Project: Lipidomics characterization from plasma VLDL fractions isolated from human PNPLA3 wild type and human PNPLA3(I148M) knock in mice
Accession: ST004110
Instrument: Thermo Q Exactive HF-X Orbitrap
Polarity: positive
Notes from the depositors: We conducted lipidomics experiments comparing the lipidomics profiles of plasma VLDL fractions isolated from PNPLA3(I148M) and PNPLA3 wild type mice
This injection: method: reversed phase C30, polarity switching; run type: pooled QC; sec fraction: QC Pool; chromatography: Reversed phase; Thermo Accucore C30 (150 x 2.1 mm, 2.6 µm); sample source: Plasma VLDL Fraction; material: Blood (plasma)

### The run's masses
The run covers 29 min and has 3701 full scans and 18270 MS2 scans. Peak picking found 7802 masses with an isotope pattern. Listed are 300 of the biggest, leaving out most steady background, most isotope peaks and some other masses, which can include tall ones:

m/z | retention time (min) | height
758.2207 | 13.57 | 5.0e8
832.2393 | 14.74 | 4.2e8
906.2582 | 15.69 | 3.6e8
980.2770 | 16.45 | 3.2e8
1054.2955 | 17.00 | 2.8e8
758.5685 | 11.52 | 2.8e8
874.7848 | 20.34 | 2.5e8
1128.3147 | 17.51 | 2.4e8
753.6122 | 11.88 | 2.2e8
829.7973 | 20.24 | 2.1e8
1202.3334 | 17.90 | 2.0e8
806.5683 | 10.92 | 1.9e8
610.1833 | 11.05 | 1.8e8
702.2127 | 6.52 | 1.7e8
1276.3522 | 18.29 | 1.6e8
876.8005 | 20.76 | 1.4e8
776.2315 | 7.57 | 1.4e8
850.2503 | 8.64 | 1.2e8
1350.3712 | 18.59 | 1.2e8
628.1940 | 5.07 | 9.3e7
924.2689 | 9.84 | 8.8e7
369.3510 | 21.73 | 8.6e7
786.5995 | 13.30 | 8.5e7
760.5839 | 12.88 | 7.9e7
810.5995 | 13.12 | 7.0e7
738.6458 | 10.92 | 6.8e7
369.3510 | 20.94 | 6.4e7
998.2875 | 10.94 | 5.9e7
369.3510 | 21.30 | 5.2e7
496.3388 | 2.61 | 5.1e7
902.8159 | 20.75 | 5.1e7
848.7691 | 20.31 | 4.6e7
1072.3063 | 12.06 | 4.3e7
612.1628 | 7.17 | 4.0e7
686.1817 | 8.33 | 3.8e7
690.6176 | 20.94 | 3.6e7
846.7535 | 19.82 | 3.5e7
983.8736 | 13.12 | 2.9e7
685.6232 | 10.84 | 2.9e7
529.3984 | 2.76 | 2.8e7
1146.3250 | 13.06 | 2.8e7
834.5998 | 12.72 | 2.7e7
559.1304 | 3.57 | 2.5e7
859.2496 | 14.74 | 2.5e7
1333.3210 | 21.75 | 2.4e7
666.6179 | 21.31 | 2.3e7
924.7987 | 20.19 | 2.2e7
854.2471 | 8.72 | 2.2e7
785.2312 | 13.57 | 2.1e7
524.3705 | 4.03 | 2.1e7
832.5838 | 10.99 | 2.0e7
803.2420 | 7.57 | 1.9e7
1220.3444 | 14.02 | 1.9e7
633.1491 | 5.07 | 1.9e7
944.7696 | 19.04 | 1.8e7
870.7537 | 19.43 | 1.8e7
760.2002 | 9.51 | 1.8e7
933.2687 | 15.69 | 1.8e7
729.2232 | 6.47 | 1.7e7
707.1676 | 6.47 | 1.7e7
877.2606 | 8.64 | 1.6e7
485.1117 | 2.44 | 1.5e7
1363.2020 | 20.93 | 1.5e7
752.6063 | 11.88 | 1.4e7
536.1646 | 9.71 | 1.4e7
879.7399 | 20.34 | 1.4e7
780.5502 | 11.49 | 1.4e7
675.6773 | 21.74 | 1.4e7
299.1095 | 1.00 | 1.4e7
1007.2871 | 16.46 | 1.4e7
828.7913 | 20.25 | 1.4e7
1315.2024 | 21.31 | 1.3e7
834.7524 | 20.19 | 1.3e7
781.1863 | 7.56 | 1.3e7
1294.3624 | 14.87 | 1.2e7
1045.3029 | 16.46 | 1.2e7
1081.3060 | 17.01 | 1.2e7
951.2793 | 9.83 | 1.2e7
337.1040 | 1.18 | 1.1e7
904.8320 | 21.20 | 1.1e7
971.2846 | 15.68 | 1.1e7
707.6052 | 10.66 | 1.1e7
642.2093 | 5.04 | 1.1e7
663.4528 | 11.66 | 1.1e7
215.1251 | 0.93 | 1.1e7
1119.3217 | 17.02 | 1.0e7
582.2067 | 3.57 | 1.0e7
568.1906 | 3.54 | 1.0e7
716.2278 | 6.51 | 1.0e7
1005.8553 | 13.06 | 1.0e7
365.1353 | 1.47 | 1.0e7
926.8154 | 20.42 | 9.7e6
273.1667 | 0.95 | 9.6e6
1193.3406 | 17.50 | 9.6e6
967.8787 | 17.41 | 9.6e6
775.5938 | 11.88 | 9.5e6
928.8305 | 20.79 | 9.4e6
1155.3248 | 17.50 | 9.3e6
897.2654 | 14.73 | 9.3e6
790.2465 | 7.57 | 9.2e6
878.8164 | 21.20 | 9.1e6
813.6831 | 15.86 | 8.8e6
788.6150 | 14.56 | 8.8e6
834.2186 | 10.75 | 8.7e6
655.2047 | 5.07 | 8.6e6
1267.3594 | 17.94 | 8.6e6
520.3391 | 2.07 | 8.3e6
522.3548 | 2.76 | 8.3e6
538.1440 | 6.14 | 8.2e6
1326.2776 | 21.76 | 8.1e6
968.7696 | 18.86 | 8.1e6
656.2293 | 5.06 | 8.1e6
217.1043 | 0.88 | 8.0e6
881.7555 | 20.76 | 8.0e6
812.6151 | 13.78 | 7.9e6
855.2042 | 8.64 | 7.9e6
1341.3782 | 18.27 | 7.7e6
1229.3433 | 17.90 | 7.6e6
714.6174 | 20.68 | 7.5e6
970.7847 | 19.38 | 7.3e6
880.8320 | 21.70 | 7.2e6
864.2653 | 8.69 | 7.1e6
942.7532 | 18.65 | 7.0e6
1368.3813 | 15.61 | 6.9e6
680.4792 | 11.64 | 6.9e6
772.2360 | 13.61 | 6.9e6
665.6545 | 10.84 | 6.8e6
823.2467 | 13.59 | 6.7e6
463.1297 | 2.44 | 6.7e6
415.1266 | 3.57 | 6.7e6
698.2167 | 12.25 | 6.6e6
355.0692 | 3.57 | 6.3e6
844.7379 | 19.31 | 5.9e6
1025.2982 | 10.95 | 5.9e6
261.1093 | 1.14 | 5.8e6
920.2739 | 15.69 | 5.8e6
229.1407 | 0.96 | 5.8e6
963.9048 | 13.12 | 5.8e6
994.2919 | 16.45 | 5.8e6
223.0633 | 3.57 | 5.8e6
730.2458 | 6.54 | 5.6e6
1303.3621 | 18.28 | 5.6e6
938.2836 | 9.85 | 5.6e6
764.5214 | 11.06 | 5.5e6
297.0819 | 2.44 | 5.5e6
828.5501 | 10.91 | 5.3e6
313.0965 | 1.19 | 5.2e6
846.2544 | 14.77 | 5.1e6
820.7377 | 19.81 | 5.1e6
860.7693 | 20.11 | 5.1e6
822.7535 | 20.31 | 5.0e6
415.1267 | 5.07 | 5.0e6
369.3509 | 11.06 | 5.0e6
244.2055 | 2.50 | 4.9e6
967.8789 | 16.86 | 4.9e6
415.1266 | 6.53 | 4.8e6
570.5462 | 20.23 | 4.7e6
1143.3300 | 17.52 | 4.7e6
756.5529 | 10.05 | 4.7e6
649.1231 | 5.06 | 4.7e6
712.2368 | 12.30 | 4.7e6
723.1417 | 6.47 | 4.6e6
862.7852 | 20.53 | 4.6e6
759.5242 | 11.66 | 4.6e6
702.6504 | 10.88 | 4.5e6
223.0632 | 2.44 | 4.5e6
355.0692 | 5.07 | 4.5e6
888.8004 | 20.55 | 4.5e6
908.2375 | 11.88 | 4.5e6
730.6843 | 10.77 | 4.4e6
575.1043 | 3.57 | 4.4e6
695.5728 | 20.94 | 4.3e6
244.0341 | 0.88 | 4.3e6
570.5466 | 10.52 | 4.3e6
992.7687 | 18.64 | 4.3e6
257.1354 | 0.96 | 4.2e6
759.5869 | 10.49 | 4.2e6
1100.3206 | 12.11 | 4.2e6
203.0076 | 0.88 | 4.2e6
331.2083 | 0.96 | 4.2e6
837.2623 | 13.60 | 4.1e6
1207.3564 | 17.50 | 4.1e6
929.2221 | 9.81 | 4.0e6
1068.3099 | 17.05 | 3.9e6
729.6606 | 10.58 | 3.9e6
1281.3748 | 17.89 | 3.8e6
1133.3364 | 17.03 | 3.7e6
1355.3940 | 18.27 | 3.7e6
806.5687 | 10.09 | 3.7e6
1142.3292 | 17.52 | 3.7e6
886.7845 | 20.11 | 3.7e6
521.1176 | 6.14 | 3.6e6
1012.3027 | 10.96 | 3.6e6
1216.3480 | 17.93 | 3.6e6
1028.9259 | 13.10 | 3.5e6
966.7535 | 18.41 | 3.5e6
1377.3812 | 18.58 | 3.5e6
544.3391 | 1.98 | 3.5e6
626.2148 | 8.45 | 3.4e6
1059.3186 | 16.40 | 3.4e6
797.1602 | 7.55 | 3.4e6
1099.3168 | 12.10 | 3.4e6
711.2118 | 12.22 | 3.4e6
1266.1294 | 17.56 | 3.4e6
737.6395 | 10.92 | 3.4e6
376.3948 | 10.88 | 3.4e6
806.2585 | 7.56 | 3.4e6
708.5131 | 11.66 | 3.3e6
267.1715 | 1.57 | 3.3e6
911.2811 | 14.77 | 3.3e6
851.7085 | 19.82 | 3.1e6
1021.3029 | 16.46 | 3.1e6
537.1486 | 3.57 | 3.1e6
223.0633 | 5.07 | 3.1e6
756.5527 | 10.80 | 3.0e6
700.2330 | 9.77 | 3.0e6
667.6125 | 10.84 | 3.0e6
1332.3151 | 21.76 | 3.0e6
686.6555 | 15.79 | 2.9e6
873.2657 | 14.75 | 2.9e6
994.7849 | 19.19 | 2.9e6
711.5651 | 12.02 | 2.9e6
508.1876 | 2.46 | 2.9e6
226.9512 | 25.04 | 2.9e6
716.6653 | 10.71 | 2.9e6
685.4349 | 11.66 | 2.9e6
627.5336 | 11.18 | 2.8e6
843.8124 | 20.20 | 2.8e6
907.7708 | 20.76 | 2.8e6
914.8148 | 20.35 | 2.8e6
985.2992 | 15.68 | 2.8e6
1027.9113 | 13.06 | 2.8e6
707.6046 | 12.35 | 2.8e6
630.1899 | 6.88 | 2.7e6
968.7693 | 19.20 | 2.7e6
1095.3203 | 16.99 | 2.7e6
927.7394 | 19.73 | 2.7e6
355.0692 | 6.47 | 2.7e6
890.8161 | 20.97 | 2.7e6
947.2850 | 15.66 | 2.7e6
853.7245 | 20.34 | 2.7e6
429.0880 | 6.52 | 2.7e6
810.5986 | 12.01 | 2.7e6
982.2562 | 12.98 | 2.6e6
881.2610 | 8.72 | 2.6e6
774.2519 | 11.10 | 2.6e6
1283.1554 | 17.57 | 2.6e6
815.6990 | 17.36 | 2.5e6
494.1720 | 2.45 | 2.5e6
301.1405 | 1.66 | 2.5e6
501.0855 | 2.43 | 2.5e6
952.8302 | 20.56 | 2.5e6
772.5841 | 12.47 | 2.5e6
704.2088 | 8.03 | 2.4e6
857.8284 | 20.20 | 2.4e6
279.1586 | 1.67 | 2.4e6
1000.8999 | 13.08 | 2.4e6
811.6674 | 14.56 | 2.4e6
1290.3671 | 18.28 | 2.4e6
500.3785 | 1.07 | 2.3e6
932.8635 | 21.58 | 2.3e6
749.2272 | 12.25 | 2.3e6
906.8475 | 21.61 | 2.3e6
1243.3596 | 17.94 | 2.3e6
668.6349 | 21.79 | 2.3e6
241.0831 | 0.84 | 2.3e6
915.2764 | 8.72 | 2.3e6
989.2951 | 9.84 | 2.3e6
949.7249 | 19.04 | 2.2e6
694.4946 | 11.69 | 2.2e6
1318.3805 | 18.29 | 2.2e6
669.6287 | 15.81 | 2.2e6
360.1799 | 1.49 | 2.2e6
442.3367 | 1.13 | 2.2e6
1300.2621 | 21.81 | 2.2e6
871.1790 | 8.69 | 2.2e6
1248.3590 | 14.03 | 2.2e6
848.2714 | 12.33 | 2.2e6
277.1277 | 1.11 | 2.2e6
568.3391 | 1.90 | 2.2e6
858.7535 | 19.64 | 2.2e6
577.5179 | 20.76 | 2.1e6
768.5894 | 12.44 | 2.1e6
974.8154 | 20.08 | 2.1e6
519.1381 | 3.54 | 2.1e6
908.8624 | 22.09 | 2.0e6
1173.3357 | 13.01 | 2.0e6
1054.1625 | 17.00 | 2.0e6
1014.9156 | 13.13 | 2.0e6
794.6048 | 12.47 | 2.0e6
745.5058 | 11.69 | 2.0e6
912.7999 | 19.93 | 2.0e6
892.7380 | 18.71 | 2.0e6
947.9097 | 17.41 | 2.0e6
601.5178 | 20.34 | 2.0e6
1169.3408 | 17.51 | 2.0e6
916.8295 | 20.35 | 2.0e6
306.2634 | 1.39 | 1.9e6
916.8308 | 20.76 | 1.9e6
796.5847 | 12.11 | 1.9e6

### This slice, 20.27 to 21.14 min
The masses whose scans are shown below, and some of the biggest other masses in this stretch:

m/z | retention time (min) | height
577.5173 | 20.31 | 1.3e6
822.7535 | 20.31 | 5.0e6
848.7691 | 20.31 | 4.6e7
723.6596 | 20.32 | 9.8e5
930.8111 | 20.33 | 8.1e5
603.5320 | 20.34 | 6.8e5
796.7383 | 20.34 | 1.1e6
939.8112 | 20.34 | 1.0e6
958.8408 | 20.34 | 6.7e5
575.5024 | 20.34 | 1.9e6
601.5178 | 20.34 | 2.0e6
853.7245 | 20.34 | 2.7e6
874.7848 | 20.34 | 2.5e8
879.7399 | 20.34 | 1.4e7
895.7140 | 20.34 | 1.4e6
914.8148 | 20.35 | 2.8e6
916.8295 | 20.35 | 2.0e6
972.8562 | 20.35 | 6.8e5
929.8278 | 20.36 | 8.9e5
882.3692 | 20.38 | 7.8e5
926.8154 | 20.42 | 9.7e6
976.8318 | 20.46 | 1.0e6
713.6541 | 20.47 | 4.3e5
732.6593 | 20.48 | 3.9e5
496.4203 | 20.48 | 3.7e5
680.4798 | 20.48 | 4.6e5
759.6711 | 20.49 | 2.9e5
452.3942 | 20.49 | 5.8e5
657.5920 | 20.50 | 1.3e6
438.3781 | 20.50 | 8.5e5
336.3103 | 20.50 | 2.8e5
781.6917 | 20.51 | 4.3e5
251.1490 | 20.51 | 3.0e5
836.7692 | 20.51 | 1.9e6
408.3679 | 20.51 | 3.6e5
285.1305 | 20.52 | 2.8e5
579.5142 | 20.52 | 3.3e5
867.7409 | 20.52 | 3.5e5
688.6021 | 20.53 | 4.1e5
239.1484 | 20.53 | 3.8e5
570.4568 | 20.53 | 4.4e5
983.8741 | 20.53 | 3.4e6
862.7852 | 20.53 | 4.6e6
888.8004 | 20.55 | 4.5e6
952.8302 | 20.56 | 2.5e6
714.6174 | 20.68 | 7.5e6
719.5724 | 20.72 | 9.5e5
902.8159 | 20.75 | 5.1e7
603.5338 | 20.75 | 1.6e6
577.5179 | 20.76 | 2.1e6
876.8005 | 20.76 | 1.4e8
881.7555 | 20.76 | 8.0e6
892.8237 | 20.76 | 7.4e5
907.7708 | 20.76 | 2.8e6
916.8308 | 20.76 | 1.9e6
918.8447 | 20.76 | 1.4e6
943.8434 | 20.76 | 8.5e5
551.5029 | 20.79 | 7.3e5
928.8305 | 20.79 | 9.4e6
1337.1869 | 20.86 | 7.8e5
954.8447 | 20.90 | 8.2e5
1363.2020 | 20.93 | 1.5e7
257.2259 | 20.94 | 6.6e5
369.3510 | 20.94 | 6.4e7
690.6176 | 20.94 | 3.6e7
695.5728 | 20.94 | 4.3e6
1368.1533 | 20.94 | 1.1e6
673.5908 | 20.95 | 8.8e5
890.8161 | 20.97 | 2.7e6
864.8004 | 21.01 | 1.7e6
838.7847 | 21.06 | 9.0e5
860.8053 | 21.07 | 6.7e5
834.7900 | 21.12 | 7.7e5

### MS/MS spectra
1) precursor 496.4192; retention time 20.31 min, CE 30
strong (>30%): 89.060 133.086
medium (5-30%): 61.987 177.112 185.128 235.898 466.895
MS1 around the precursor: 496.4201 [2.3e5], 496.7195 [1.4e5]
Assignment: [M+NH4]+ of C26H54O7; a weak lead is 3,6,9,12,15,18-Hexaoxadotriacontan-1-ol, CCCCCCCCCCCCCCOCCOCCOCCOCCOCCOCCO or something close to it. Likely class: Organooxygen compounds.
Ranked candidates for C26H54O7 [M+NH4]+: 0.28 3,6,9,12,15,18-Hexaoxadotriacontan-1-ol, CCCCCCCCCCCCCCOCCOCCOCCOCCOCCOCCO; 0.72 something else

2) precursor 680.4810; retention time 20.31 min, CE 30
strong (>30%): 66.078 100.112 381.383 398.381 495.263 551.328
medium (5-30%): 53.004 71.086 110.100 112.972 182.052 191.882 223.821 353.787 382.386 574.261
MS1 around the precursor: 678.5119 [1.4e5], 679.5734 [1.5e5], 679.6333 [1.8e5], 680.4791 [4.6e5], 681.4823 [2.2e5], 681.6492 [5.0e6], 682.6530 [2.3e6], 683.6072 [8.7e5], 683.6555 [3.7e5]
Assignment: Best ion formula, uncertain: C42H67NO4P+. This ion alone may not settle the call.

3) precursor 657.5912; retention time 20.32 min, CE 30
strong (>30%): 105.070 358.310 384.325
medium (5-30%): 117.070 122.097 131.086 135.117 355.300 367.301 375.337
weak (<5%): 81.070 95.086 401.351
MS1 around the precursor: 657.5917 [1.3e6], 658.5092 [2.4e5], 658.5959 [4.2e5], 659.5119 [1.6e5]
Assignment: Best ion formula, uncertain: C42H77N2O3+.

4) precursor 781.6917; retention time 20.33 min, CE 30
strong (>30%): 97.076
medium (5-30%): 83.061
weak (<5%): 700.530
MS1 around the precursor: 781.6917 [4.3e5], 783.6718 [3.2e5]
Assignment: Fragments with one fitting formula: 97.076 C5H9N2+, 83.061 C4H7N2+. No confident formula. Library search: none.

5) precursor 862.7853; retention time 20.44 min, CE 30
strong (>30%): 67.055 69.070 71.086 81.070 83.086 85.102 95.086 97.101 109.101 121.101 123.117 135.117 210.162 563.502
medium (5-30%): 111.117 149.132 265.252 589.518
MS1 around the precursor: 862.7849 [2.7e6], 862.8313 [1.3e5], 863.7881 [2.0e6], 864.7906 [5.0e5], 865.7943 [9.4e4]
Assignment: Level 3: TG 51:2 | C54H100O6 | [M+NH4]+.
Annotated peaks: 67.055: C5H7+; 69.070: C5H9+; 71.086: C5H11+; 81.070: C6H9+; 83.086: C6H11+; 85.102: C6H13+; 95.086: C7H11+; 97.101: C7H13+; 109.101: C8H13+; 111.117: C8H15+; 121.101: C9H13+; 123.117: C9H15+; 135.117: C10H15+; 149.132: C11H17+; 265.252: C18H33O+; 563.502: C36H67O4+

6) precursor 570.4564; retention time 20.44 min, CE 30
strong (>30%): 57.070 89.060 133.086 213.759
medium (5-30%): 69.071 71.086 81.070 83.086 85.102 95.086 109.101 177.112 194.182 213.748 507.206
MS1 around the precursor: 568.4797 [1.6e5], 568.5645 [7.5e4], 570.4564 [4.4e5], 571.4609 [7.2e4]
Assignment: [M+NH4]+ of C29H60O9; a weak lead is CCCCCCCCCCCCCOCCOCCOCCOCCOCCOCCOCCOCCO or something close to it. Likely class: Organooxygen compounds.
Ranked candidates for C29H60O9 [M+NH4]+: 0.32 CCCCCCCCCCCCCOCCOCCOCCOCCOCCOCCOCCOCCO; 0.05 CC(C)CCCCCCCCCCOCCOCCOCCOCCOCCOCCOCCOCCO; 0.04 CCCCCCCCCCCC(C)OCCOCCOCCOCCOCCOCCOCCOCCO; 0.59 something else
Annotated peaks: 57.070: C4H9+; 69.071: C5H9+; 71.086: C5H11+; 81.070: C6H9+; 83.086: C6H11+; 85.102: C6H13+; 89.060: C4H9O2+; 95.086: C7H11+; 109.101: C8H13+; 133.086: C6H13O3+; 177.112: C8H17O4+

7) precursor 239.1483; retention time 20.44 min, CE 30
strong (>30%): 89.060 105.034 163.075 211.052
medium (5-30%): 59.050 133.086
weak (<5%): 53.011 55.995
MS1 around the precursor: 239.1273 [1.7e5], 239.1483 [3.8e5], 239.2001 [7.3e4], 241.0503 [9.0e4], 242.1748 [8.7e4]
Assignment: The ion is C10H23O6+. Likely class: Organooxygen compounds. May be an in-source fragment.
Annotated peaks: 59.050: C3H7O+; 89.060: C4H9O2+; 105.034: C7H5O+; 133.086: C6H13O3+

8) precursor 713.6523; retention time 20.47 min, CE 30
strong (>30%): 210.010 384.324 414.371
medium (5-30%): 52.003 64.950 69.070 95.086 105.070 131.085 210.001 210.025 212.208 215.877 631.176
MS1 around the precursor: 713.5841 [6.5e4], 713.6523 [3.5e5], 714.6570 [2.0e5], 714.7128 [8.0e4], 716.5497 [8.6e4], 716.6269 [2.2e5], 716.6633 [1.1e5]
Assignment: Fragments with one fitting formula: 131.085 C10H11+, 105.070 C8H9+, 95.086 C7H11+, 69.070 C5H9+. No confident formula. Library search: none.

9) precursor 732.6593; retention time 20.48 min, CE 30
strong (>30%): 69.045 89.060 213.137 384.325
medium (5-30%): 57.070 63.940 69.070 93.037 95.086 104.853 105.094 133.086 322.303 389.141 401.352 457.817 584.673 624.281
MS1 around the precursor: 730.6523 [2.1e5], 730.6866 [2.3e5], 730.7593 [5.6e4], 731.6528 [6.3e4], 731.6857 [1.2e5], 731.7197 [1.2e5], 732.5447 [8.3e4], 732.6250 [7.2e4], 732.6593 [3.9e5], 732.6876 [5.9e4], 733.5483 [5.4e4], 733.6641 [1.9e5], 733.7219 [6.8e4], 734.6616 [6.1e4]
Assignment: Fragments with one fitting formula: 133.086 C6H13O3+, 95.086 C7H11+, 89.060 C4H9O2+, 69.070 C5H9+, 69.045 C3H5N2+, 57.070 C4H9+. Commonly read as 133.086 (polyethylene glycol unit), 89.060 (polyethylene glycol unit), though other structures fit. No confident formula. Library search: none.

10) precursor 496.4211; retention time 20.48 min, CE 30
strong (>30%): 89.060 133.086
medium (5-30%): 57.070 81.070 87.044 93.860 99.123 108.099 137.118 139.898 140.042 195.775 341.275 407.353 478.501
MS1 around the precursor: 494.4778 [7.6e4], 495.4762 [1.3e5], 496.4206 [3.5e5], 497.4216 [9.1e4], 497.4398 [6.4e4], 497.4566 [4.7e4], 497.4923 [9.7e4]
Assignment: [M+NH4]+ of C26H54O7; a weak lead is 3,6,9,12,15,18-Hexaoxadotriacontan-1-ol, CCCCCCCCCCCCCCOCCOCCOCCOCCOCCOCCO or something close to it.
Annotated peaks: 57.070: C4H9+; 81.070: C6H9+; 87.044: C4H7O2+; 407.353: C26H47O3+

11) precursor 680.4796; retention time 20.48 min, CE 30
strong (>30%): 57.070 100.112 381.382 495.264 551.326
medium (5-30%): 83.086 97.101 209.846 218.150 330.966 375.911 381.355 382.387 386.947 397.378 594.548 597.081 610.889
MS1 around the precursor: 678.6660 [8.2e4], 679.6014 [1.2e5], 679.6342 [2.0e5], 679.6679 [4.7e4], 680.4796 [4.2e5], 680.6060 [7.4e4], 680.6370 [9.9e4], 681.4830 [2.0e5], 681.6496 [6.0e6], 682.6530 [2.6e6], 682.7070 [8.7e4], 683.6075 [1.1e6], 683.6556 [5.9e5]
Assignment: Best ion formula, uncertain: C42H67NO4P+. This ion alone may not settle the call.

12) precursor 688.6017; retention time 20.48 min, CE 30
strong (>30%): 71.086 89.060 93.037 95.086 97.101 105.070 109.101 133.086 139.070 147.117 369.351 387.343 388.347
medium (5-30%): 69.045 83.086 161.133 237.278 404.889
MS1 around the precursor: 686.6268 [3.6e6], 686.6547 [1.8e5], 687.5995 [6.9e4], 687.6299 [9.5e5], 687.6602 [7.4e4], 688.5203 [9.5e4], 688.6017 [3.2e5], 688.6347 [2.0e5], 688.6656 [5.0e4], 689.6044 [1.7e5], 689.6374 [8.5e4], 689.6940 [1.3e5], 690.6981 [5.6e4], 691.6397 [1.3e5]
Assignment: Best ion formula, uncertain: C47H78NO2+. The spectrum may be mixed.
Annotated peaks: 71.086: C5H11+; 83.086: C6H11+; 95.086: C7H11+; 97.101: C7H13+; 105.070: C8H9+; 109.101: C8H13+; 147.117: C11H15+; 161.133: C12H17+; 369.351: C27H45+

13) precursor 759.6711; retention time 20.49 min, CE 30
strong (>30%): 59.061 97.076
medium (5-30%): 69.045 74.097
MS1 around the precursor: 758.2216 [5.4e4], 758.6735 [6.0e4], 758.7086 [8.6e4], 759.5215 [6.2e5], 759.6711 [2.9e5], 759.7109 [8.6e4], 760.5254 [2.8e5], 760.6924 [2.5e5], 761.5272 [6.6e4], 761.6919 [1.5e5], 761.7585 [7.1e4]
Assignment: Fragments with one fitting formula: 97.076 C5H9N2+, 74.097 C4H12N+, 69.045 C3H5N2+. No confident formula. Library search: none. The spectrum may be mixed.

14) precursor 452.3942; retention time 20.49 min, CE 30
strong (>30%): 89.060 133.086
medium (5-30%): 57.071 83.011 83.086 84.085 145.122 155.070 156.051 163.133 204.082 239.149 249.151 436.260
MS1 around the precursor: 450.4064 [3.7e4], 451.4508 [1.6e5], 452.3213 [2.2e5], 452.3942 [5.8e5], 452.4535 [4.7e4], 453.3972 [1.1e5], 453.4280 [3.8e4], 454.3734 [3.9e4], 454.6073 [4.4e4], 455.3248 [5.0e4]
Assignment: [M+NH4]+ of C24H50O6; a weak lead is CCCCCCCCCCCCCCOCCOCCOCCOCCOCCO or something close to it. Likely class: Organooxygen compounds.
Ranked candidates for C24H50O6 [M+NH4]+: 0.32 CCCCCCCCCCCCCCOCCOCCOCCOCCOCCO; 0.68 something else
Annotated peaks: 57.071: C4H9+; 83.086: C6H11+; 145.122: C8H17O2+; 155.070: C8H11O3+; 163.133: C8H19O3+; 239.149: C10H23O6+

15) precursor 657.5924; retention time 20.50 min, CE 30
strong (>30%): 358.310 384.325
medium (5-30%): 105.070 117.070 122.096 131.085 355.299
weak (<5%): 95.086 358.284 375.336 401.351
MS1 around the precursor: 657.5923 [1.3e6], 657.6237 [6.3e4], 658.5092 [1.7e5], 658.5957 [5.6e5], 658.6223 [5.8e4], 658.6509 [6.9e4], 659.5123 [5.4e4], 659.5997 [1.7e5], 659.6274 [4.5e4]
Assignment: Best ion formula, uncertain: C42H77N2O3+.

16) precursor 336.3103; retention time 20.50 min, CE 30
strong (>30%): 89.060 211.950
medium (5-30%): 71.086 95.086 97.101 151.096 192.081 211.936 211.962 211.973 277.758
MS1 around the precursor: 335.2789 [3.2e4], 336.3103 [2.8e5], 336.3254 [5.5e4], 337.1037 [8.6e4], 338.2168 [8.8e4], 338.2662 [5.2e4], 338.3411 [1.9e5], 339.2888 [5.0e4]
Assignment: Best ion formula, uncertain: C18H42NO4+. Much of the strong signal is not assigned to this ion.

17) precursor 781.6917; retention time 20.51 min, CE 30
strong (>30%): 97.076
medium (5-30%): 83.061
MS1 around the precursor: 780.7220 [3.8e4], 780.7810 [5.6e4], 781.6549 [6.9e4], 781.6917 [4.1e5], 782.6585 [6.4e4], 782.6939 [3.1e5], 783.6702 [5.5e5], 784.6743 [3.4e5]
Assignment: Fragments with one fitting formula: 97.076 C5H9N2+, 83.061 C4H7N2+. No confident formula. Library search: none.

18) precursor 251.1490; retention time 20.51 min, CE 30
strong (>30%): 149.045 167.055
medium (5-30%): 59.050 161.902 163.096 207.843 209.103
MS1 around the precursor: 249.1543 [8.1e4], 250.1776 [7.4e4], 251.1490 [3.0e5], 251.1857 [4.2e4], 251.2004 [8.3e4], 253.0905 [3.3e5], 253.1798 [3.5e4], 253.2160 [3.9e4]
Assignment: Reads as siloxane background ion.

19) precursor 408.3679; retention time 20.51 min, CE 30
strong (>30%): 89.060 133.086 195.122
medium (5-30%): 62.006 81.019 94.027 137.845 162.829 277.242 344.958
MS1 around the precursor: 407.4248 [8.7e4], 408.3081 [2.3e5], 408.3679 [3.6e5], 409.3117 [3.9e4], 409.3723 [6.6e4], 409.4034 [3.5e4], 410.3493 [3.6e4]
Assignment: [M+NH4]+ of C22H46O5; a weak lead is 2-[2-[2-(2-tetradecoxyethoxy)ethoxy]ethoxy]ethanol, CCCCCCCCCCCCCCOCCOCCOCCOCCO or something close to it. Likely class: Organooxygen compounds. This scan alone may not settle the call.
Annotated peaks: 195.122: C8H19O5+

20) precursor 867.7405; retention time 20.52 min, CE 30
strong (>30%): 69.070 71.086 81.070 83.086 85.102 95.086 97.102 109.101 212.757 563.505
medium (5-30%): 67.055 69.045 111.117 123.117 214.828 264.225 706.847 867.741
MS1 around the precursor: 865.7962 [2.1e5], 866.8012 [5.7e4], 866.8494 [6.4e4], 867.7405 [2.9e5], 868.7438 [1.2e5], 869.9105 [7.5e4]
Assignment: Comes out with scan 5, and together they fit one molecule, C54H100O6, as [M+NH4]+ there and [M+Na]+ here. That would make the ion C54H100NaO6+.
Annotated peaks: 67.055: C5H7+; 69.070: C5H9+; 71.086: C5H11+; 81.070: C6H9+; 83.086: C6H11+; 85.102: C6H13+; 95.086: C7H11+; 97.102: C7H13+; 109.101: C8H13+; 111.117: C8H15+; 123.117: C9H15+; 563.505: C36H67O4+; 867.741: C54H100NaO6+ (precursor)

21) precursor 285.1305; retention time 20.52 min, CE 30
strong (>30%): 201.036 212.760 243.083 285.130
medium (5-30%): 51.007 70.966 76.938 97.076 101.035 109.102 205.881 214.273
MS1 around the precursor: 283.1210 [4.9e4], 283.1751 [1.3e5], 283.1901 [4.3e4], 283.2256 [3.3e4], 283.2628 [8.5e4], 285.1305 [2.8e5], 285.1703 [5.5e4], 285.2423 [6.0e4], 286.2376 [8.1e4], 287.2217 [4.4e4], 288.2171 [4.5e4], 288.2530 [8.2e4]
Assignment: Precursor loses C3H6 to 243.083. Fragments with one fitting formula: 101.035 C3H5N2O2+. No confident formula. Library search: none.

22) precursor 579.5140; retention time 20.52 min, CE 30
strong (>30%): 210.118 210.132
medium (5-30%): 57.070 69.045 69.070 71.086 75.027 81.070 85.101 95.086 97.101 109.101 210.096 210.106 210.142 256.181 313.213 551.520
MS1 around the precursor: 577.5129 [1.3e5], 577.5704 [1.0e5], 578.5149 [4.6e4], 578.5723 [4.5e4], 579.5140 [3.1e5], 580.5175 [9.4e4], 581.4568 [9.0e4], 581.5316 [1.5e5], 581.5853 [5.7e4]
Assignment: Precursor loses CO to 551.520. Fragments with one fitting formula: 109.101 C8H13+, 97.101 C7H13+, 95.086 C7H11+, 85.101 C6H13+, 81.070 C6H9+, 71.086 C5H11+, 69.070 C5H9+, 69.045 C3H5N2+. No confident formula. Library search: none.

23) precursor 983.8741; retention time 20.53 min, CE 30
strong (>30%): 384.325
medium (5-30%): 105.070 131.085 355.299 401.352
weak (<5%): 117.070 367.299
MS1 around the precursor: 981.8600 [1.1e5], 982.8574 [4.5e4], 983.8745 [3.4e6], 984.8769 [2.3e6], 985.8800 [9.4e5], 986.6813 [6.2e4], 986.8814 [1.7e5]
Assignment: Fragments with one fitting formula: 131.085 C10H11+, 105.070 C8H9+. No confident formula. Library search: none.

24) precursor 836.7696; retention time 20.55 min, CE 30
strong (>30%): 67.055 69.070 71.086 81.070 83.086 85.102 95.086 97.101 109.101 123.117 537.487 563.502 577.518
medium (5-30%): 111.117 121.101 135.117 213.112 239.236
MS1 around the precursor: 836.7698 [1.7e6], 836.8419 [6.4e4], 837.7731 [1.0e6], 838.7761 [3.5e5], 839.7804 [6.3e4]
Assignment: [M+NH4]+ of TG 49:1, C52H98O6 (rule-based lipid annotation).
Annotated peaks: 67.055: C5H7+; 69.070: C5H9+; 71.086: C5H11+; 81.070: C6H9+; 83.086: C6H11+; 85.102: C6H13+; 95.086: C7H11+; 97.101: C7H13+; 109.101: C8H13+; 111.117: C8H15+; 121.101: C9H13+; 123.117: C9H15+; 135.117: C10H15+; 213.112: C11H17O4+; 239.236: C16H31O+; 537.487: C34H65O4+; 563.502: C36H67O4+

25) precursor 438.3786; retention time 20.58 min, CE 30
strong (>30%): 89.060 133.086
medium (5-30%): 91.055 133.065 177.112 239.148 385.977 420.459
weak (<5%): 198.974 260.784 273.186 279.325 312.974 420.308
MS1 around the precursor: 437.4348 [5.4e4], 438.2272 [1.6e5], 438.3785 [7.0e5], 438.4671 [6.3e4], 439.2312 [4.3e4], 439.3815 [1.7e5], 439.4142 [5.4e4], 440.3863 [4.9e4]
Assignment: Likely formula C23H48O6 ([M+NH4]+, ion C23H52NO6+). Likely class: Organooxygen compounds.
Ranked candidates for C23H48O6 [M+NH4]+: 0.13 2-[2-[2-[2-(2-tridecoxyethoxy)ethoxy]ethoxy]ethoxy]ethanol, CCCCCCCCCCCCCOCCOCCOCCOCCOCCO; 0.08 CCCCCCCCCCCC(C)OCCOCCOCCOCCOCCO (in silico); 0.03 CCCCCCCC(CCCCC)OCCOCCOCCOCCOCCO; 0.76 something else
Annotated peaks: 91.055: C7H7+; 133.065: C9H9O+; 239.148: C10H23O6+

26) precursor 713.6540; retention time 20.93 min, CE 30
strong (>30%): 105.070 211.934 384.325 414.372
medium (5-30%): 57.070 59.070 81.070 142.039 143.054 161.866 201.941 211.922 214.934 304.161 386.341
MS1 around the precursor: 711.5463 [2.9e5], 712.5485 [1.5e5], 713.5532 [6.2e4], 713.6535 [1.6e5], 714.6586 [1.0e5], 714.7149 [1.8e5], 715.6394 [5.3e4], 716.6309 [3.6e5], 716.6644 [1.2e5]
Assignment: Fragments with one fitting formula: 105.070 C8H9+, 81.070 C6H9+. No confident formula. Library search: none.

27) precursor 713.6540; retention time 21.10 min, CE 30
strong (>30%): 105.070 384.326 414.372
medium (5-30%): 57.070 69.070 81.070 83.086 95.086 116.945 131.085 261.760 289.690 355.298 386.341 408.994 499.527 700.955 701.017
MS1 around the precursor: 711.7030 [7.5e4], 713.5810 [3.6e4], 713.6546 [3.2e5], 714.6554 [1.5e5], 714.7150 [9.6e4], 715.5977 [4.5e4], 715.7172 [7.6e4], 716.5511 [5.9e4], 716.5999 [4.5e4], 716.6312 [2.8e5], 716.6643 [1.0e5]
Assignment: Tentative formulas, best first: C46H85N2O3+, score 0.70. Top candidate: [M+H]+ of C46H84N2O3. Under C46H85N2O3+: assigned ions: 414.372 C28H48NO+, 386.341 C26H44NO+, 384.326 C26H42NO+, 131.085 C10H11+, 105.070 C8H9+, 95.086 C7H11+, 83.086 C6H11+, 81.070 C6H9+, 69.070 C5H9+, 57.070 C4H9+. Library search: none.

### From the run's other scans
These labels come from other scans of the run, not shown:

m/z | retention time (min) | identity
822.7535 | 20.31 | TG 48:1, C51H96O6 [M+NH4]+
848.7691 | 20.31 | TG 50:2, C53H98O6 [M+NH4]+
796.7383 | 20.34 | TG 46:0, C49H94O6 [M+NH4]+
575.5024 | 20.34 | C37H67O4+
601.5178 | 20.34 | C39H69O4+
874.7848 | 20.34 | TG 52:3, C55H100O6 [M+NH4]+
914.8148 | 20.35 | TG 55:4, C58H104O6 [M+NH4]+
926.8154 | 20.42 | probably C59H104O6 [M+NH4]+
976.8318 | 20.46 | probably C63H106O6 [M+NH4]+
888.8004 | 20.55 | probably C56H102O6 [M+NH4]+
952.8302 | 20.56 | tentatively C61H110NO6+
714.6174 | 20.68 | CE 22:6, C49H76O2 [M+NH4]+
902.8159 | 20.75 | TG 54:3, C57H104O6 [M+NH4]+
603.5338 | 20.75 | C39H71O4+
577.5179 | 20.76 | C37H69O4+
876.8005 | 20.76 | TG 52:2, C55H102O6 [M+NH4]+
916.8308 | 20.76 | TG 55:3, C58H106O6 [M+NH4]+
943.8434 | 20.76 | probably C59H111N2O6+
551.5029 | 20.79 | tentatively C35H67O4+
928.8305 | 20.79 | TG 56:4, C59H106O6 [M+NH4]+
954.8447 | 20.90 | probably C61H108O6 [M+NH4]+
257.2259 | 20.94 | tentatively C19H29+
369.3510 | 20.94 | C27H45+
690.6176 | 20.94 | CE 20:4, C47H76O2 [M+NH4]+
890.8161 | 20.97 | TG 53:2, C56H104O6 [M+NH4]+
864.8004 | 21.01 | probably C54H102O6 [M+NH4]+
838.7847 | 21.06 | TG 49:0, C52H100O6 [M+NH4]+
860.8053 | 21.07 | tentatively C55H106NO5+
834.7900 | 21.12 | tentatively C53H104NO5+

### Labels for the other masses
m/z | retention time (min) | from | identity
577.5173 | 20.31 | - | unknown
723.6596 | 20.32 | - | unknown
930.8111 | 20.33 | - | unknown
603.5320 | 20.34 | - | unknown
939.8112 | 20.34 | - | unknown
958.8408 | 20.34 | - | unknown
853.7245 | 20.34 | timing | probably [M+Na]+ of the molecule that gives 848.7691 (TG 50:2)
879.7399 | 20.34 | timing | probably [M+Na]+ of the molecule that gives 874.7848 (TG 52:3)
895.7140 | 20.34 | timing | probably [M+K]+ of the molecule that gives 874.7848 (TG 52:3)
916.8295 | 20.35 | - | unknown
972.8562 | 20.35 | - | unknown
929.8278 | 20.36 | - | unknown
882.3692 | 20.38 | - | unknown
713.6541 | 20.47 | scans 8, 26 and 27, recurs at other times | unknown (perhaps background, or a peak's tail)
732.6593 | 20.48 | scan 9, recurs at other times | unknown (perhaps background, or a peak's tail)
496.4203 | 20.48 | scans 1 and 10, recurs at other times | tentatively 3,6,9,12,15,18-Hexaoxadotriacontan-1-ol or an isomer, C26H54O7 [M+NH4]+, usually a lab contaminant (perhaps background, or a peak's tail)
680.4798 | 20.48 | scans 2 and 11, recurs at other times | tentatively C42H67NO4P+ (perhaps background, or a peak's tail)
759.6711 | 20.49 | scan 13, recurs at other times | unknown (perhaps background, or a peak's tail)
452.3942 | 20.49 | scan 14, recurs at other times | tentatively CCCCCCCCCCCCCCOCCOCCOCCOCCOCCO or an isomer, C24H50O6 [M+NH4]+, usually a lab contaminant (perhaps background, or a peak's tail)
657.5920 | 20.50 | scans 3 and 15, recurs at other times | tentatively C42H77N2O3+ (perhaps background, or a peak's tail)
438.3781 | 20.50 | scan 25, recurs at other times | probably C23H48O6 [M+NH4]+ (perhaps background, or a peak's tail)
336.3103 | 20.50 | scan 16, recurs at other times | tentatively C18H42NO4+ (the spectrum may be mixed) (perhaps background, or a peak's tail)
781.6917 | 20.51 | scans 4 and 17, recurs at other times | unknown (perhaps background, or a peak's tail)
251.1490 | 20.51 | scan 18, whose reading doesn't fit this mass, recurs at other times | unknown (perhaps background, or a peak's tail)
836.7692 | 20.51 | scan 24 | TG 49:1, C52H98O6 [M+NH4]+
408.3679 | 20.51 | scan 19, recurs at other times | tentatively 2-[2-[2-(2-tetradecoxyethoxy)ethoxy]ethoxy]ethanol or an isomer, C22H46O5 [M+NH4]+, usually a lab contaminant (perhaps background, or a peak's tail)
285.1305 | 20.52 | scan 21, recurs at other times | unknown (perhaps background, or a peak's tail)
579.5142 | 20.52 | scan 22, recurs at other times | unknown (perhaps background, or a peak's tail)
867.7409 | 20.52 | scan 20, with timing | probably [M+Na]+ of the molecule that gives 862.7852 (TG 51:2)
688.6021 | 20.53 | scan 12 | tentatively C47H78NO2+ (the spectrum may be mixed)
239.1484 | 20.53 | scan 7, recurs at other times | C10H23O6+ (perhaps background, or a peak's tail)
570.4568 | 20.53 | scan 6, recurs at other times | tentatively CCCCCCCCCCCCCOCCOCCOCCOCCOCCOCCOCCOCCO or an isomer, C29H60O9 [M+NH4]+, usually a lab contaminant (perhaps background, or a peak's tail)
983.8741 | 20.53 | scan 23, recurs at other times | unknown (perhaps background, or a peak's tail)
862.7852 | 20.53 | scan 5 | TG 51:2, C54H100O6 [M+NH4]+
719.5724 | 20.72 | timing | probably [M+Na]+ of the molecule that gives 714.6174 (CE 22:6)
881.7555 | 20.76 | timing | probably [M+Na]+ of the molecule that gives 876.8005 (TG 52:2)
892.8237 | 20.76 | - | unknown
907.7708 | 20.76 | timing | probably [M+Na]+ of the molecule that gives 902.8159 (TG 54:3)
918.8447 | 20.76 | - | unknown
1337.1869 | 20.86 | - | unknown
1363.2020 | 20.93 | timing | probably [2M+NH4]+ of the molecule that gives 690.6176 (CE 20:4)
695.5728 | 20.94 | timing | probably [M+Na]+ of the molecule that gives 690.6176 (CE 20:4)
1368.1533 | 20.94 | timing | probably [2M+Na]+ of the molecule that gives 690.6176 (CE 20:4)
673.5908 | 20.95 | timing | probably [M+H]+ of the molecule that gives 690.6176 (CE 20:4)

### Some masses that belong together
- At 20.31 min, 2 masses probably come from one molecule, TG 50:2 (C53H98O6): 848.7691 [M+NH4]+ and 853.7245 [M+Na]+.
- At 20.34 min, 3 masses probably come from one molecule, TG 52:3 (C55H100O6): 874.7848 [M+NH4]+, 879.7399 [M+Na]+ and 895.7140 [M+K]+.
- At 20.53 min, 2 masses probably come from one molecule, TG 51:2 (C54H100O6): 862.7852 [M+NH4]+ and 867.7409 [M+Na]+.
- At 20.68 min, 2 masses probably come from one molecule, CE 22:6 (C49H76O2): 714.6174 [M+NH4]+ and 719.5724 [M+Na]+.
- At 20.75 min, 2 masses probably come from one molecule, TG 54:3 (C57H104O6): 902.8159 [M+NH4]+ and 907.7708 [M+Na]+.
- At 20.76 min, 2 masses probably come from one molecule, TG 52:2 (C55H102O6): 876.8005 [M+NH4]+ and 881.7555 [M+Na]+.
- At 20.94 min, 5 masses probably come from one molecule, CE 20:4 (C47H76O2): 690.6176 [M+NH4]+, 673.5908 [M+H]+, 695.5728 [M+Na]+, 1368.1533 [2M+Na]+ and 1363.2020 [2M+NH4]+.